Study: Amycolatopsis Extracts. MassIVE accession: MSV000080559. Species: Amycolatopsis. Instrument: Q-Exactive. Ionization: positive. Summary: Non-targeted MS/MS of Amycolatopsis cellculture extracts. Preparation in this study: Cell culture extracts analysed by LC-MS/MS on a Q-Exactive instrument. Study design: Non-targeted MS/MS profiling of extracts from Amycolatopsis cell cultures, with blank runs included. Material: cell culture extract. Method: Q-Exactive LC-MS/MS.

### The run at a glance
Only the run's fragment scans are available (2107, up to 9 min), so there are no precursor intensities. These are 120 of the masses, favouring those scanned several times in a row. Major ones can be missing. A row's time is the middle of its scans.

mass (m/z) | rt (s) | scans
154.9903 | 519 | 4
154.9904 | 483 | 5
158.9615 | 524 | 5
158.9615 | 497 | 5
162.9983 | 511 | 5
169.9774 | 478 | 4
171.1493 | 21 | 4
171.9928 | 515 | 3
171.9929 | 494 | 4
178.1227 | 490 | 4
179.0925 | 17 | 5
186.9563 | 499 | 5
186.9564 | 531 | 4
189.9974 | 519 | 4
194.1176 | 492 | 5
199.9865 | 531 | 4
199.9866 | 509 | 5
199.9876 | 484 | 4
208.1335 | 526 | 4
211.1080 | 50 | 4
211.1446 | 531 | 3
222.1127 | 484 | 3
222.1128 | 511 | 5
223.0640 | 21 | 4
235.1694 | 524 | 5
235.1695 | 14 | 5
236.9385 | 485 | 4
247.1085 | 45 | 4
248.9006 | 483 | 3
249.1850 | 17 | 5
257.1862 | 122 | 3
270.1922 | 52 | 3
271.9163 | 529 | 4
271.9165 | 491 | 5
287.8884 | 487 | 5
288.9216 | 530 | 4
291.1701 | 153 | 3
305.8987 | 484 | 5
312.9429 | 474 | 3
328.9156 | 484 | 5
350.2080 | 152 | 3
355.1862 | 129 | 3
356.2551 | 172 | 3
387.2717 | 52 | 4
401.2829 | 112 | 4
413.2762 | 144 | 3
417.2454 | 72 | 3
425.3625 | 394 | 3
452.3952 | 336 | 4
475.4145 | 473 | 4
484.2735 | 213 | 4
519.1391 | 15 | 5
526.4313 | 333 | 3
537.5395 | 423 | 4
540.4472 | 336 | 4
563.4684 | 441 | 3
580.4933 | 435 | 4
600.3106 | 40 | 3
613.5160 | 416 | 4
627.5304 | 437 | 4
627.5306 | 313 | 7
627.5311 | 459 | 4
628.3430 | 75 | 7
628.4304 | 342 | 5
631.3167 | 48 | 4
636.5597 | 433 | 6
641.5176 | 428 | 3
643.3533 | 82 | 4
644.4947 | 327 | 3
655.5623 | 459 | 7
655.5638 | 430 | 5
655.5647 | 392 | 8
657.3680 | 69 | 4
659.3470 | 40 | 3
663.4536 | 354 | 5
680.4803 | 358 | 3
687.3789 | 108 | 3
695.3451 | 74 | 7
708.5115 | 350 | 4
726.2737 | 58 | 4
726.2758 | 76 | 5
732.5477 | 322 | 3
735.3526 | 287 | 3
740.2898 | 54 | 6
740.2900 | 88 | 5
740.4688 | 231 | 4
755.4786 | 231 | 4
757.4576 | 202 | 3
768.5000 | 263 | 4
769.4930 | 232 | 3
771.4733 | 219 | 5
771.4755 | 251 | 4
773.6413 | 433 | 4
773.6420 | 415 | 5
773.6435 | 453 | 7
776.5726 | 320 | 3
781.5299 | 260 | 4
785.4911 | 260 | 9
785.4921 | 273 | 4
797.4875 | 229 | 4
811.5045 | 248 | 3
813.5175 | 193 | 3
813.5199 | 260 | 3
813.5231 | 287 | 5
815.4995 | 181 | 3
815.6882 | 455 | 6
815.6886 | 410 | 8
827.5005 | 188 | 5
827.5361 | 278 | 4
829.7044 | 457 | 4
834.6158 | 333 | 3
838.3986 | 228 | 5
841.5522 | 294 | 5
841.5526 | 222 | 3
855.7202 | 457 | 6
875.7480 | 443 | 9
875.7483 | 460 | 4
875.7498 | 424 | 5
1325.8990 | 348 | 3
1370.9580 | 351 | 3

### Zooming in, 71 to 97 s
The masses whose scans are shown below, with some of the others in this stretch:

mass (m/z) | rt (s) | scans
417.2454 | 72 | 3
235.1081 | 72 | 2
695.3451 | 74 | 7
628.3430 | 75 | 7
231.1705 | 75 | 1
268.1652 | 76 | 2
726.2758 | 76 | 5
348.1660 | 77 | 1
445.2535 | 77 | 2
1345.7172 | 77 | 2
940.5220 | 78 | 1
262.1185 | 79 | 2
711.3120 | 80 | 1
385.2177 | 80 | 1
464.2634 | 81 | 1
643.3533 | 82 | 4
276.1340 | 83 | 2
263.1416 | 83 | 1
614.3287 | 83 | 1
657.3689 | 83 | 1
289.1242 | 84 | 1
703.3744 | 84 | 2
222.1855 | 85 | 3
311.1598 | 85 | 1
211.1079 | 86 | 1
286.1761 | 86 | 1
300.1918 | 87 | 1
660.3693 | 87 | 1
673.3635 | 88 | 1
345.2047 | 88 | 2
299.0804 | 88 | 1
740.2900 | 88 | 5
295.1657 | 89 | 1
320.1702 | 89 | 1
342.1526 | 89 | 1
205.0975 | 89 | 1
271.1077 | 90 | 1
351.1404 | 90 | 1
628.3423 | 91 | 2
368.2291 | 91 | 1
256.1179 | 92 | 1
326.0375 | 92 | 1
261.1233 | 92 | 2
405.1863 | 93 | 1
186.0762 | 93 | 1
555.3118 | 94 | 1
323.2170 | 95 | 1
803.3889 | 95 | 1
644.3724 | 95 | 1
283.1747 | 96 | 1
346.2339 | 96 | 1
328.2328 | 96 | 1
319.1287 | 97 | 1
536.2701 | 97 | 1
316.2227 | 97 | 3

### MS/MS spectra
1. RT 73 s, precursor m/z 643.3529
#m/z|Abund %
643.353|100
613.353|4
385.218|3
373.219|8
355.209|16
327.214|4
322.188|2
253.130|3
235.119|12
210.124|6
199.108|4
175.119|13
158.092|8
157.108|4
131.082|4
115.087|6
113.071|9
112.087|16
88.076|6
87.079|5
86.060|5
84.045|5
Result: By mass alone: 157.108 C6H13N4O+, 131.082 C5H11N2O2+, 115.087 C5H11N2O+, 113.071 C5H9N2O+, 88.076 C4H10NO+, 86.060 C4H8NO+, 84.045 C4H6NO+. Formula: undetermined. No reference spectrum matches.

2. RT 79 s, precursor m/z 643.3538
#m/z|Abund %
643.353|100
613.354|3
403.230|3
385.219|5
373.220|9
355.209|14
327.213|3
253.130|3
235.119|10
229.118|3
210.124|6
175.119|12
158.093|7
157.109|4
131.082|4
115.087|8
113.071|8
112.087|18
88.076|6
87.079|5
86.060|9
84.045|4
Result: By mass alone: 131.082 C5H11N2O2+, 115.087 C5H11N2O+, 113.071 C5H9N2O+, 88.076 C4H10NO+, 86.060 C4H8NO+, 84.045 C4H6NO+. Formula: undetermined. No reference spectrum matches.

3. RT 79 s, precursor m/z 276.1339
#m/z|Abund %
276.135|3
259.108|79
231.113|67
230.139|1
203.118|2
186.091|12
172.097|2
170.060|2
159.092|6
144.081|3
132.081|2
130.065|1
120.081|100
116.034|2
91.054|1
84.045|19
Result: Ion formula C14H18N3O3+; adduct and structure open.
Assigned peaks:
84.045 = C4H6NO+
120.081 = C8H10N+
159.092 = C10H11N2+
186.091 = C12H12NO+
231.113 = C13H15N2O2+
259.108 = C14H15N2O3+
276.135 = C14H18N3O3+ (precursor)

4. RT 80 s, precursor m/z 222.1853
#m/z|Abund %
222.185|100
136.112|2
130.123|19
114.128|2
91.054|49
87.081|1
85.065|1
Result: Ion C14H24NO+, likely [M]+ of C14H24NO; structure open.
Assigned peaks:
91.054 = C7H7+
130.123 = C7H16NO+
136.112 = C9H14N+
222.185 = C14H24NO+ (precursor)
Chance of each structure for C14H24NO [M]+:
C[N+](C)(CCCCCO)Cc1ccccc1 (in silico) 0.19
not listed 0.81

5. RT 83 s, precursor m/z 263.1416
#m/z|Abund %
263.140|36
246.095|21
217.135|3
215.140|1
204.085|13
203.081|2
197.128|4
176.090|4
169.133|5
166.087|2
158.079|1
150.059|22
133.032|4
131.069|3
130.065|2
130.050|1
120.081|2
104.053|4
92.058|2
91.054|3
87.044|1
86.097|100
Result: Formula C11H22N2O3S, ion [M+H]+. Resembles H-Ile-Met-OH (CCC(C)C(N)C(=O)NC(CCSC)C(=O)O) but not peak for peak; possibly an isomer.
Assigned peaks:
86.097 = C5H12N+
104.053 = C4H10NS+
120.081 = C8H10N+
130.050 = C5H8NO3+
133.032 = C5H9O2S+
150.059 = C5H12NO2S+
169.133 = C9H17N2O+
215.140 = C10H19N2O3+
263.140 = C11H23N2O3S+ (precursor)

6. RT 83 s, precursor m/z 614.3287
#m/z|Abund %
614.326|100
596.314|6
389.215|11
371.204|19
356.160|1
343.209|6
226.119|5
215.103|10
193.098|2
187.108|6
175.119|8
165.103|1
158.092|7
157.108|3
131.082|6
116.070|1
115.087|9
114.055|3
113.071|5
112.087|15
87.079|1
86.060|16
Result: Formula C31H41F2N7O4 ([M+H]+), rings plus double bonds: 14. No structure assigned.
Assigned peaks:
86.060 = C4H8NO+
112.087 = C5H10N3+
113.071 = C5H9N2O+
114.055 = C5H8NO2+
115.087 = C5H11N2O+
116.070 = C5H10NO2+
131.082 = C5H11N2O2+
157.108 = C6H13N4O+
158.092 = C6H12N3O2+
175.119 = C6H15N4O2+
187.108 = C8H15N2O3+
356.160 = C19H22N3O4+
596.314 = C31H40F2N7O3+
614.326 = C31H42F2N7O4+ (precursor)

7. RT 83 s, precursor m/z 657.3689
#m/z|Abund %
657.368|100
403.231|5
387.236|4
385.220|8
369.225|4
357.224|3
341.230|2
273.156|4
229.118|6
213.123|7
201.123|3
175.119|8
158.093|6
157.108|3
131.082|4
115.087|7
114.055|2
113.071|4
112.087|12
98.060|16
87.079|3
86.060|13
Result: Tentative composition C27H49N10O9+.
Assigned peaks:
86.060 = C4H8NO+
98.060 = C5H8NO+
112.087 = C5H10N3+
113.071 = C5H9N2O+
114.055 = C5H8NO2+
115.087 = C5H11N2O+
131.082 = C5H11N2O2+
157.108 = C6H13N4O+
158.093 = C6H12N3O2+
175.119 = C6H15N4O2+
201.123 = C9H17N2O3+
213.123 = C10H17N2O3+
229.118 = C10H17N2O4+
657.368 = C27H49N10O9+ (precursor)

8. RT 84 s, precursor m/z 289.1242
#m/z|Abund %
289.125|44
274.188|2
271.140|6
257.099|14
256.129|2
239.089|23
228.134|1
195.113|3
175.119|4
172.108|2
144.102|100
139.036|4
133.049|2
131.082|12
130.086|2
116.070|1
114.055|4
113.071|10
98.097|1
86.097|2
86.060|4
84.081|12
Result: By mass alone: 84.081 C5H10N+. Ranked ion formulas (unconfirmed): C8H21N2O9+ 0.16. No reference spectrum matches.

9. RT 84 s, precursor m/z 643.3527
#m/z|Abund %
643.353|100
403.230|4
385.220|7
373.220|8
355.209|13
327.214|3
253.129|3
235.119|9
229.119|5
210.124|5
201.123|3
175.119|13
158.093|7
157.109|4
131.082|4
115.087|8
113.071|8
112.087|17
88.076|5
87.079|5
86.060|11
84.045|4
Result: By mass alone: 131.082 C5H11N2O2+, 115.087 C5H11N2O+, 113.071 C5H9N2O+, 88.076 C4H10NO+, 86.060 C4H8NO+, 84.045 C4H6NO+. Formula: undetermined. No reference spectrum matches.

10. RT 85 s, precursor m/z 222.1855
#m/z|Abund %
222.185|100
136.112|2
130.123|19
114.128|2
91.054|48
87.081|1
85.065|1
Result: Ion C14H24NO+, likely [M]+ of C14H24NO; structure open.
Assigned peaks:
91.054 = C7H7+
130.123 = C7H16NO+
222.185 = C14H24NO+ (precursor)
Chance of each structure for C14H24NO [M]+:
C[N+](C)(CCCCCO)Cc1ccccc1 (in silico) 0.19
not listed 0.81

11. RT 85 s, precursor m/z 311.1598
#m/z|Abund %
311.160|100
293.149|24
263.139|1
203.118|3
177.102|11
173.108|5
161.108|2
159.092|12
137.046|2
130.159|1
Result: Level 4: C15H22N2O5 | [M+H]+.
Assigned peaks:
159.092 = C10H11N2+
161.108 = C10H13N2+
173.108 = C11H13N2+
177.102 = C10H13N2O+
203.118 = C12H15N2O+
293.149 = C15H21N2O4+
311.160 = C15H23N2O5+ (precursor)

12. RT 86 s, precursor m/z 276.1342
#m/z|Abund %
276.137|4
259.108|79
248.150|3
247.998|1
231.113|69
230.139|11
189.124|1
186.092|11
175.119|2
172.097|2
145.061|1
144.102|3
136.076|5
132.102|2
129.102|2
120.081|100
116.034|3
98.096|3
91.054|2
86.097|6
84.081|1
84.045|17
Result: Ion formula C14H18N3O3+; adduct and structure open.
Assigned peaks:
84.045 = C4H6NO+
86.097 = C5H12N+
120.081 = C8H10N+
136.076 = C8H10NO+
186.092 = C12H12NO+
231.113 = C13H15N2O2+
259.108 = C14H15N2O3+
276.137 = C14H18N3O3+ (precursor)

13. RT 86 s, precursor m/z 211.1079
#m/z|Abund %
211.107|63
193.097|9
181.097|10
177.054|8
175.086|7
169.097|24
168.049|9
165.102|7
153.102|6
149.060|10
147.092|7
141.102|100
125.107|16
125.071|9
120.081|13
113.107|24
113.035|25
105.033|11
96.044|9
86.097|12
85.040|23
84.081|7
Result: Ion formula C10H15N2O3+; adduct and structure open.
Assigned peaks:
84.081 = C5H10N+
85.040 = C3H5N2O+
86.097 = C5H12N+
96.044 = C5H6NO+
105.033 = C7H5O+
113.035 = C4H5N2O2+
113.107 = C6H13N2+
120.081 = C8H10N+
125.071 = C6H9N2O+
125.107 = C7H13N2+
141.102 = C7H13N2O+
147.092 = C9H11N2+
149.060 = C9H9O2+
153.102 = C8H13N2O+
165.102 = C9H13N2O+
169.097 = C8H13N2O2+
175.086 = C10H11N2O+
181.097 = C9H13N2O2+
193.097 = C10H13N2O2+
211.107 = C10H15N2O3+ (precursor)
Chance of each structure for C10H16N2O4 [M+H-H2O]+:
CC(C)CC1NC(=O)C(CC(=O)O)NC1=O 0.29
not listed 0.71

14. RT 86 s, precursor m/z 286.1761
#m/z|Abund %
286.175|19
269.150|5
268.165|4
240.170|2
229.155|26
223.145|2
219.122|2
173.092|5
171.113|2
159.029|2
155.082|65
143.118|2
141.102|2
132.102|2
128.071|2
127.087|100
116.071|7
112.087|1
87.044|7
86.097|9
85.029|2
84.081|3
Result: Ion C13H24N3O4+, likely [M+H]+ of C13H23N3O4; structure open.
Assigned peaks:
86.097 = C5H12N+
87.044 = C4H7O2+
116.071 = C5H10NO2+
127.087 = C6H11N2O+
155.082 = C7H11N2O2+
173.092 = C7H13N2O3+
229.155 = C11H21N2O3+
269.150 = C13H21N2O4+
286.175 = C13H24N3O4+ (precursor)
Chance of each structure for C13H23N3O4 [M+H]+:
Gly-Pro-Ile, CCC(C)C(NC(=O)C1CCCN1C(=O)CN)C(=O)O 0.20
Gly-Pro-Leu, CC(C)CC(NC(=O)C1CCCN1C(=O)CN)C(=O)O 0.17
not listed 0.63

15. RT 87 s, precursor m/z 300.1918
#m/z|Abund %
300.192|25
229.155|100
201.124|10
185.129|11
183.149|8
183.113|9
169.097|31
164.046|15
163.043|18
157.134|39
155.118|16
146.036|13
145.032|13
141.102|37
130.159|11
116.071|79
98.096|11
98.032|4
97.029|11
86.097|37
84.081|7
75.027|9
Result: Tentatively Ala-Pro-Ile, CCC(C)C(NC(=O)C1CCCN1C(=O)C(C)N)C(=O)O or a related isomer (C14H25N3O4, [M+H]+).
Assigned peaks:
84.081 = C5H10N+
86.097 = C5H12N+
97.029 = C5H5O2+
98.096 = C6H12N+
116.071 = C5H10NO2+
130.159 = C8H20N+
141.102 = C7H13N2O+
146.036 = C7H4N3O+
155.118 = C8H15N2O+
157.134 = C8H17N2O+
164.046 = C7H6N3O2+
169.097 = C8H13N2O2+
183.113 = C9H15N2O2+
183.149 = C10H19N2O+
185.129 = C9H17N2O2+
201.124 = C9H17N2O3+
229.155 = C11H21N2O3+
300.192 = C14H26N3O4+ (precursor)
Chance of each structure for C14H25N3O4 [M+H]+:
Ala-Pro-Ile, CCC(C)C(NC(=O)C1CCCN1C(=O)C(C)N)C(=O)O 0.29
Ala-Ile-Pro, CCC(C)C(NC(=O)C(C)N)C(=O)N1CCCC1C(=O)O 0.09
Ala-Pro-Leu, CC(C)CC(NC(=O)C1CCCN1C(=O)C(C)N)C(=O)O 0.06
Ala-Leu-Pro, CC(C)CC(NC(=O)C(C)N)C(=O)N1CCCC1C(=O)O 0.04
not listed 0.52

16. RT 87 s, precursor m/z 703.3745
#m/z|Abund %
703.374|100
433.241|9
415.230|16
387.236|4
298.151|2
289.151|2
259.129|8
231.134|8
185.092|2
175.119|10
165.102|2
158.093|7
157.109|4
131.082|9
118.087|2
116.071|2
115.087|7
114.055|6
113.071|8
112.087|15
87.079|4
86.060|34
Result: By mass alone: 131.082 C5H11N2O2+, 118.087 C5H12NO2+, 116.071 C5H10NO2+, 115.087 C5H11N2O+, 114.055 C5H8NO2+, 113.071 C5H9N2O+, 86.060 C4H8NO+. Formula: undetermined. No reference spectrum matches.

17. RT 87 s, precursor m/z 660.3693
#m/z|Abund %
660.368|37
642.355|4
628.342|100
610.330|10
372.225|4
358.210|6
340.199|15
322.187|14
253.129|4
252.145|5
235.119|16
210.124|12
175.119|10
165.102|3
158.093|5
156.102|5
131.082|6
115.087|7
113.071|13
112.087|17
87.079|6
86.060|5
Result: Mass differences fit CH4O to 628.342. By mass alone: 131.082 C5H11N2O2+, 115.087 C5H11N2O+, 113.071 C5H9N2O+. Formula: undetermined. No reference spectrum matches.

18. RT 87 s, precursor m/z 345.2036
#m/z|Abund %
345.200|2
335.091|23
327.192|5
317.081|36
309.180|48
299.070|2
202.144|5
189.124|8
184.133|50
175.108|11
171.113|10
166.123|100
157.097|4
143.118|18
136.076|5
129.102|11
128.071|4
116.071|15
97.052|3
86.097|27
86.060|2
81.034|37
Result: By mass alone: 136.076 C8H10NO+, 116.071 C5H10NO2+, 86.097 C5H12N+, 81.034 C5H5O+. Ranked ion formulas (unconfirmed): C16H29N2O6+ 0.47. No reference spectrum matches.

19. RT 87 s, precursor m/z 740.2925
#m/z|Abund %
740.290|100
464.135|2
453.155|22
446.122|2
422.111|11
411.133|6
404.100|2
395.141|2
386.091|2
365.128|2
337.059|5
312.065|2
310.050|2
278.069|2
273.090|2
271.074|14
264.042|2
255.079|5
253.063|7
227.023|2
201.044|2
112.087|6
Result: Formula: undetermined. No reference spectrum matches.

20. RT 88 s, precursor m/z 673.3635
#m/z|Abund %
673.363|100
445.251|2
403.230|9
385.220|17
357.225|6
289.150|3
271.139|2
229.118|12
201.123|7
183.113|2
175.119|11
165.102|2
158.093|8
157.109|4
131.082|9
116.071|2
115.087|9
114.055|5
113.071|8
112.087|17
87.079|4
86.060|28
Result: Ion C27H49N10O10+, likely [M+H]+ of C27H48N10O10; structure open.
Assigned peaks:
86.060 = C4H8NO+
112.087 = C5H10N3+
113.071 = C5H9N2O+
114.055 = C5H8NO2+
115.087 = C5H11N2O+
116.071 = C5H10NO2+
131.082 = C5H11N2O2+
157.109 = C6H13N4O+
158.093 = C6H12N3O2+
165.102 = C9H13N2O+
175.119 = C6H15N4O2+
183.113 = C9H15N2O2+
201.123 = C9H17N2O3+
289.150 = C11H21N4O5+
673.363 = C27H49N10O10+ (precursor)
Chance of each structure for C27H48N10O10 [M+H]+:
Salinichelin C, CCC(=O)NC(CCCN(O)C(C)=O)C(=O)NC(CCCN=C(N)N)C(=O)N(O)CCCC1NC(=O)C(CCCN(O)C=O)NC1=O 0.23
CCCC(=O)NC(CCCN(O)C=O)C(=O)NC(CCCNC(=N)N)C(=O)N(O)CCCC1NC(=O)C(CCCN(O)C=O)NC1=O (in silico) 0.04
not listed 0.73

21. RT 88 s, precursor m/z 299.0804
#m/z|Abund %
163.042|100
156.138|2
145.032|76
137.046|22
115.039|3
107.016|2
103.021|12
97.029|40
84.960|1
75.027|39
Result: Level 2: 5'-Methylthioinosine | C11H14N4O4S | [M+H]+ | CSCC1OC(n2cnc3c(=O)[nH]cnc32)C(O)C1O.
Assigned peaks:
75.027 = C3H7S+
97.029 = C5H5O2+
103.021 = C4H7OS+
107.016 = C3H7O2S+
115.039 = C5H7O3+
137.046 = C5H5N4O+ (*n1cnc2c(=O)[nH]cnc21)
145.032 = C6H9O2S+
163.042 = C6H11O3S+ (*C1OC(CSC)C(O)C1O)

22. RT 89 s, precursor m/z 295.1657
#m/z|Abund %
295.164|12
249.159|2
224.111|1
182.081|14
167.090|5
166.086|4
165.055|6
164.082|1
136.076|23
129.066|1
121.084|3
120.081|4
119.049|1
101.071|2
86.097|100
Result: Tentatively H-Leu-Tyr-OH, CC(C)CC(N)C(=O)NC(Cc1ccc(O)cc1)C(=O)O or a related isomer (C15H22N2O4, [M+H]+).
Assigned peaks:
86.097 = C5H12N+
120.081 = C8H10N+
136.076 = C8H10NO+
165.055 = C9H9O3+
182.081 = C9H12NO3+
295.164 = C15H23N2O4+ (precursor)

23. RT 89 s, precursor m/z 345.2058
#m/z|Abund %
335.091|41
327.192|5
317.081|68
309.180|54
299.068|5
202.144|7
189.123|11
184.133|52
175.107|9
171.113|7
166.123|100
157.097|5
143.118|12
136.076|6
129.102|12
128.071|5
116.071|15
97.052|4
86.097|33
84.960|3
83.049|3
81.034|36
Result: By mass alone: 116.071 C5H10NO2+, 86.097 C5H12N+, 81.034 C5H5O+. Formula: undetermined. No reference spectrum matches.

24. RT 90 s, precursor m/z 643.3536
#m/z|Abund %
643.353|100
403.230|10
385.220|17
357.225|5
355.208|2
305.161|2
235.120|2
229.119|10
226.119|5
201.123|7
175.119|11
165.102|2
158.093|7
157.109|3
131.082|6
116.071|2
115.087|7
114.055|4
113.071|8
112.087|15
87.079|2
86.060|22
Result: By mass alone: 131.082 C5H11N2O2+, 116.071 C5H10NO2+, 115.087 C5H11N2O+, 114.055 C5H8NO2+, 113.071 C5H9N2O+, 86.060 C4H8NO+. Formula: undetermined. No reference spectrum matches.

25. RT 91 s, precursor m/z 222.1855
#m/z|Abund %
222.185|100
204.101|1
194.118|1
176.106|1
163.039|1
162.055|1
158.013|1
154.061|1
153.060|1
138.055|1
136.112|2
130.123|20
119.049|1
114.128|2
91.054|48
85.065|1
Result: Ion C14H24NO+, likely [M]+ of C14H24NO; structure open. Class: Benzene and substituted derivatives.
Assigned peaks:
91.054 = C7H7+
130.123 = C7H16NO+
136.112 = C9H14N+
222.185 = C14H24NO+ (precursor)
Chance of each structure for C14H24NO [M]+:
C[N+](C)(CCCCCO)Cc1ccccc1 (in silico) 0.19
not listed 0.81

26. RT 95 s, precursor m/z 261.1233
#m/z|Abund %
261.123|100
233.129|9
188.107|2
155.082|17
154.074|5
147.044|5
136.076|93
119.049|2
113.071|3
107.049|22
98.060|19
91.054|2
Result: Level 2: cyclo(tyrosyl-prolyl) | C14H16N2O3 | [M+H]+ | O=C1C(Cc2ccc(O)cc2)N=C(O)C2CCCN12.
Assigned peaks:
98.060 = C5H8NO+
107.049 = C7H7O+ hydroxybenzyl
113.071 = C5H9N2O+
119.049 = C8H7O+
136.076 = C8H10NO+ tyrosine immonium
147.044 = C9H7O2+
155.082 = C7H11N2O2+ (*C1N=C(O)C2CCCN2C1=O)
188.107 = C12H14NO+
233.129 = C13H17N2O2+
261.123 = C14H17N2O3+ (precursor)

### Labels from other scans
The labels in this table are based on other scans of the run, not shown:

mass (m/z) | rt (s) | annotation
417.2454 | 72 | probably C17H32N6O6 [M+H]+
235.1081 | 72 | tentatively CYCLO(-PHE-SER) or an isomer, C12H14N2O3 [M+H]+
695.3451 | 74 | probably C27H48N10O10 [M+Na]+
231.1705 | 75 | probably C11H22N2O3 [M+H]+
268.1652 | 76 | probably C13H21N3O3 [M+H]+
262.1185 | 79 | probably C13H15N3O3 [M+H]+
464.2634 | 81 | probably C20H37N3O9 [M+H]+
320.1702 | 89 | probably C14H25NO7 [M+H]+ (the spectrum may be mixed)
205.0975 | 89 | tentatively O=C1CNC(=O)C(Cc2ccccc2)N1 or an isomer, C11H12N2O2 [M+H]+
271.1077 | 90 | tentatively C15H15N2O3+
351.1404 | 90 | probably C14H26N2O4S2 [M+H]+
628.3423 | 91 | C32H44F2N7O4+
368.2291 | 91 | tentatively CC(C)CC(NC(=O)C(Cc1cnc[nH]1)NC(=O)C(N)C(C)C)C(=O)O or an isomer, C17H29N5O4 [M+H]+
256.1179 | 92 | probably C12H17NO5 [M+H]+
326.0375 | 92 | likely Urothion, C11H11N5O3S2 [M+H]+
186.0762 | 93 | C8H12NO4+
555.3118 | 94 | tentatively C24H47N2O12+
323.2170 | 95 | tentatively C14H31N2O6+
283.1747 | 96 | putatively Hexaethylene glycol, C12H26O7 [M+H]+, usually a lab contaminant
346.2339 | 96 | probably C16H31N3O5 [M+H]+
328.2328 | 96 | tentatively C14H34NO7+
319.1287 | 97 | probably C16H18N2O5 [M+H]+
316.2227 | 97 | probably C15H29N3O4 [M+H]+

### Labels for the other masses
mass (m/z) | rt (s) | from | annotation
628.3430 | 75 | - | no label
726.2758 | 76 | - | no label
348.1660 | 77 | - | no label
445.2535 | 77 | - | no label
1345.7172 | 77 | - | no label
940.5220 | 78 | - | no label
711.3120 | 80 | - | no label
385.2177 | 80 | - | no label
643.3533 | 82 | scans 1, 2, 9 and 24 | no label
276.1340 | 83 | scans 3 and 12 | C14H18N3O3+
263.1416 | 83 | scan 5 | tentatively H-Ile-Met-OH or an isomer, C11H22N2O3S [M+H]+
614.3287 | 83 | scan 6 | probably C31H41F2N7O4 [M+H]+
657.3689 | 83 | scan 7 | tentatively C27H49N10O9+
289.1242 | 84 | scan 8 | no label
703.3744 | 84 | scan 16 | no label
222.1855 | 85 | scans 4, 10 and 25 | probably C14H24NO [M]+
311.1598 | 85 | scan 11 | probably C15H22N2O5 [M+H]+
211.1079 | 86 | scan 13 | C10H15N2O3+
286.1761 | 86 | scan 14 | probably C13H23N3O4 [M+H]+
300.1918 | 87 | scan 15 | tentatively Ala-Pro-Ile or an isomer, C14H25N3O4 [M+H]+
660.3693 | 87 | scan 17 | no label
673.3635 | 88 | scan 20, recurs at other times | probably C27H48N10O10 [M+H]+ (perhaps background, or a peak's tail)
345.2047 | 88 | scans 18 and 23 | no label
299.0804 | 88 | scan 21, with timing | putatively 5'-Methylthioinosine, C11H14N4O4S [M+H]+, though it may just be [M+K]+ of the molecule that gives 261.1233 (putatively cyclo(tyrosyl-prolyl))
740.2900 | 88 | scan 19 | no label
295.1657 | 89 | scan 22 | tentatively H-Leu-Tyr-OH or an isomer, C15H22N2O4 [M+H]+
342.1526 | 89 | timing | probably [M+Na]+ of the molecule that gives 320.1702 (C14H25NO7)
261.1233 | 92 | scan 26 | putatively cyclo(tyrosyl-prolyl), C14H16N2O3 [M+H]+
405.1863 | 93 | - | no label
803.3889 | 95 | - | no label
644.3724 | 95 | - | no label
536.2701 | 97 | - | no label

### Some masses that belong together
- At 89 s, 2 masses probably come from one molecule, C14H25NO7: 320.1702 [M+H]+ and 342.1526 [M+Na]+.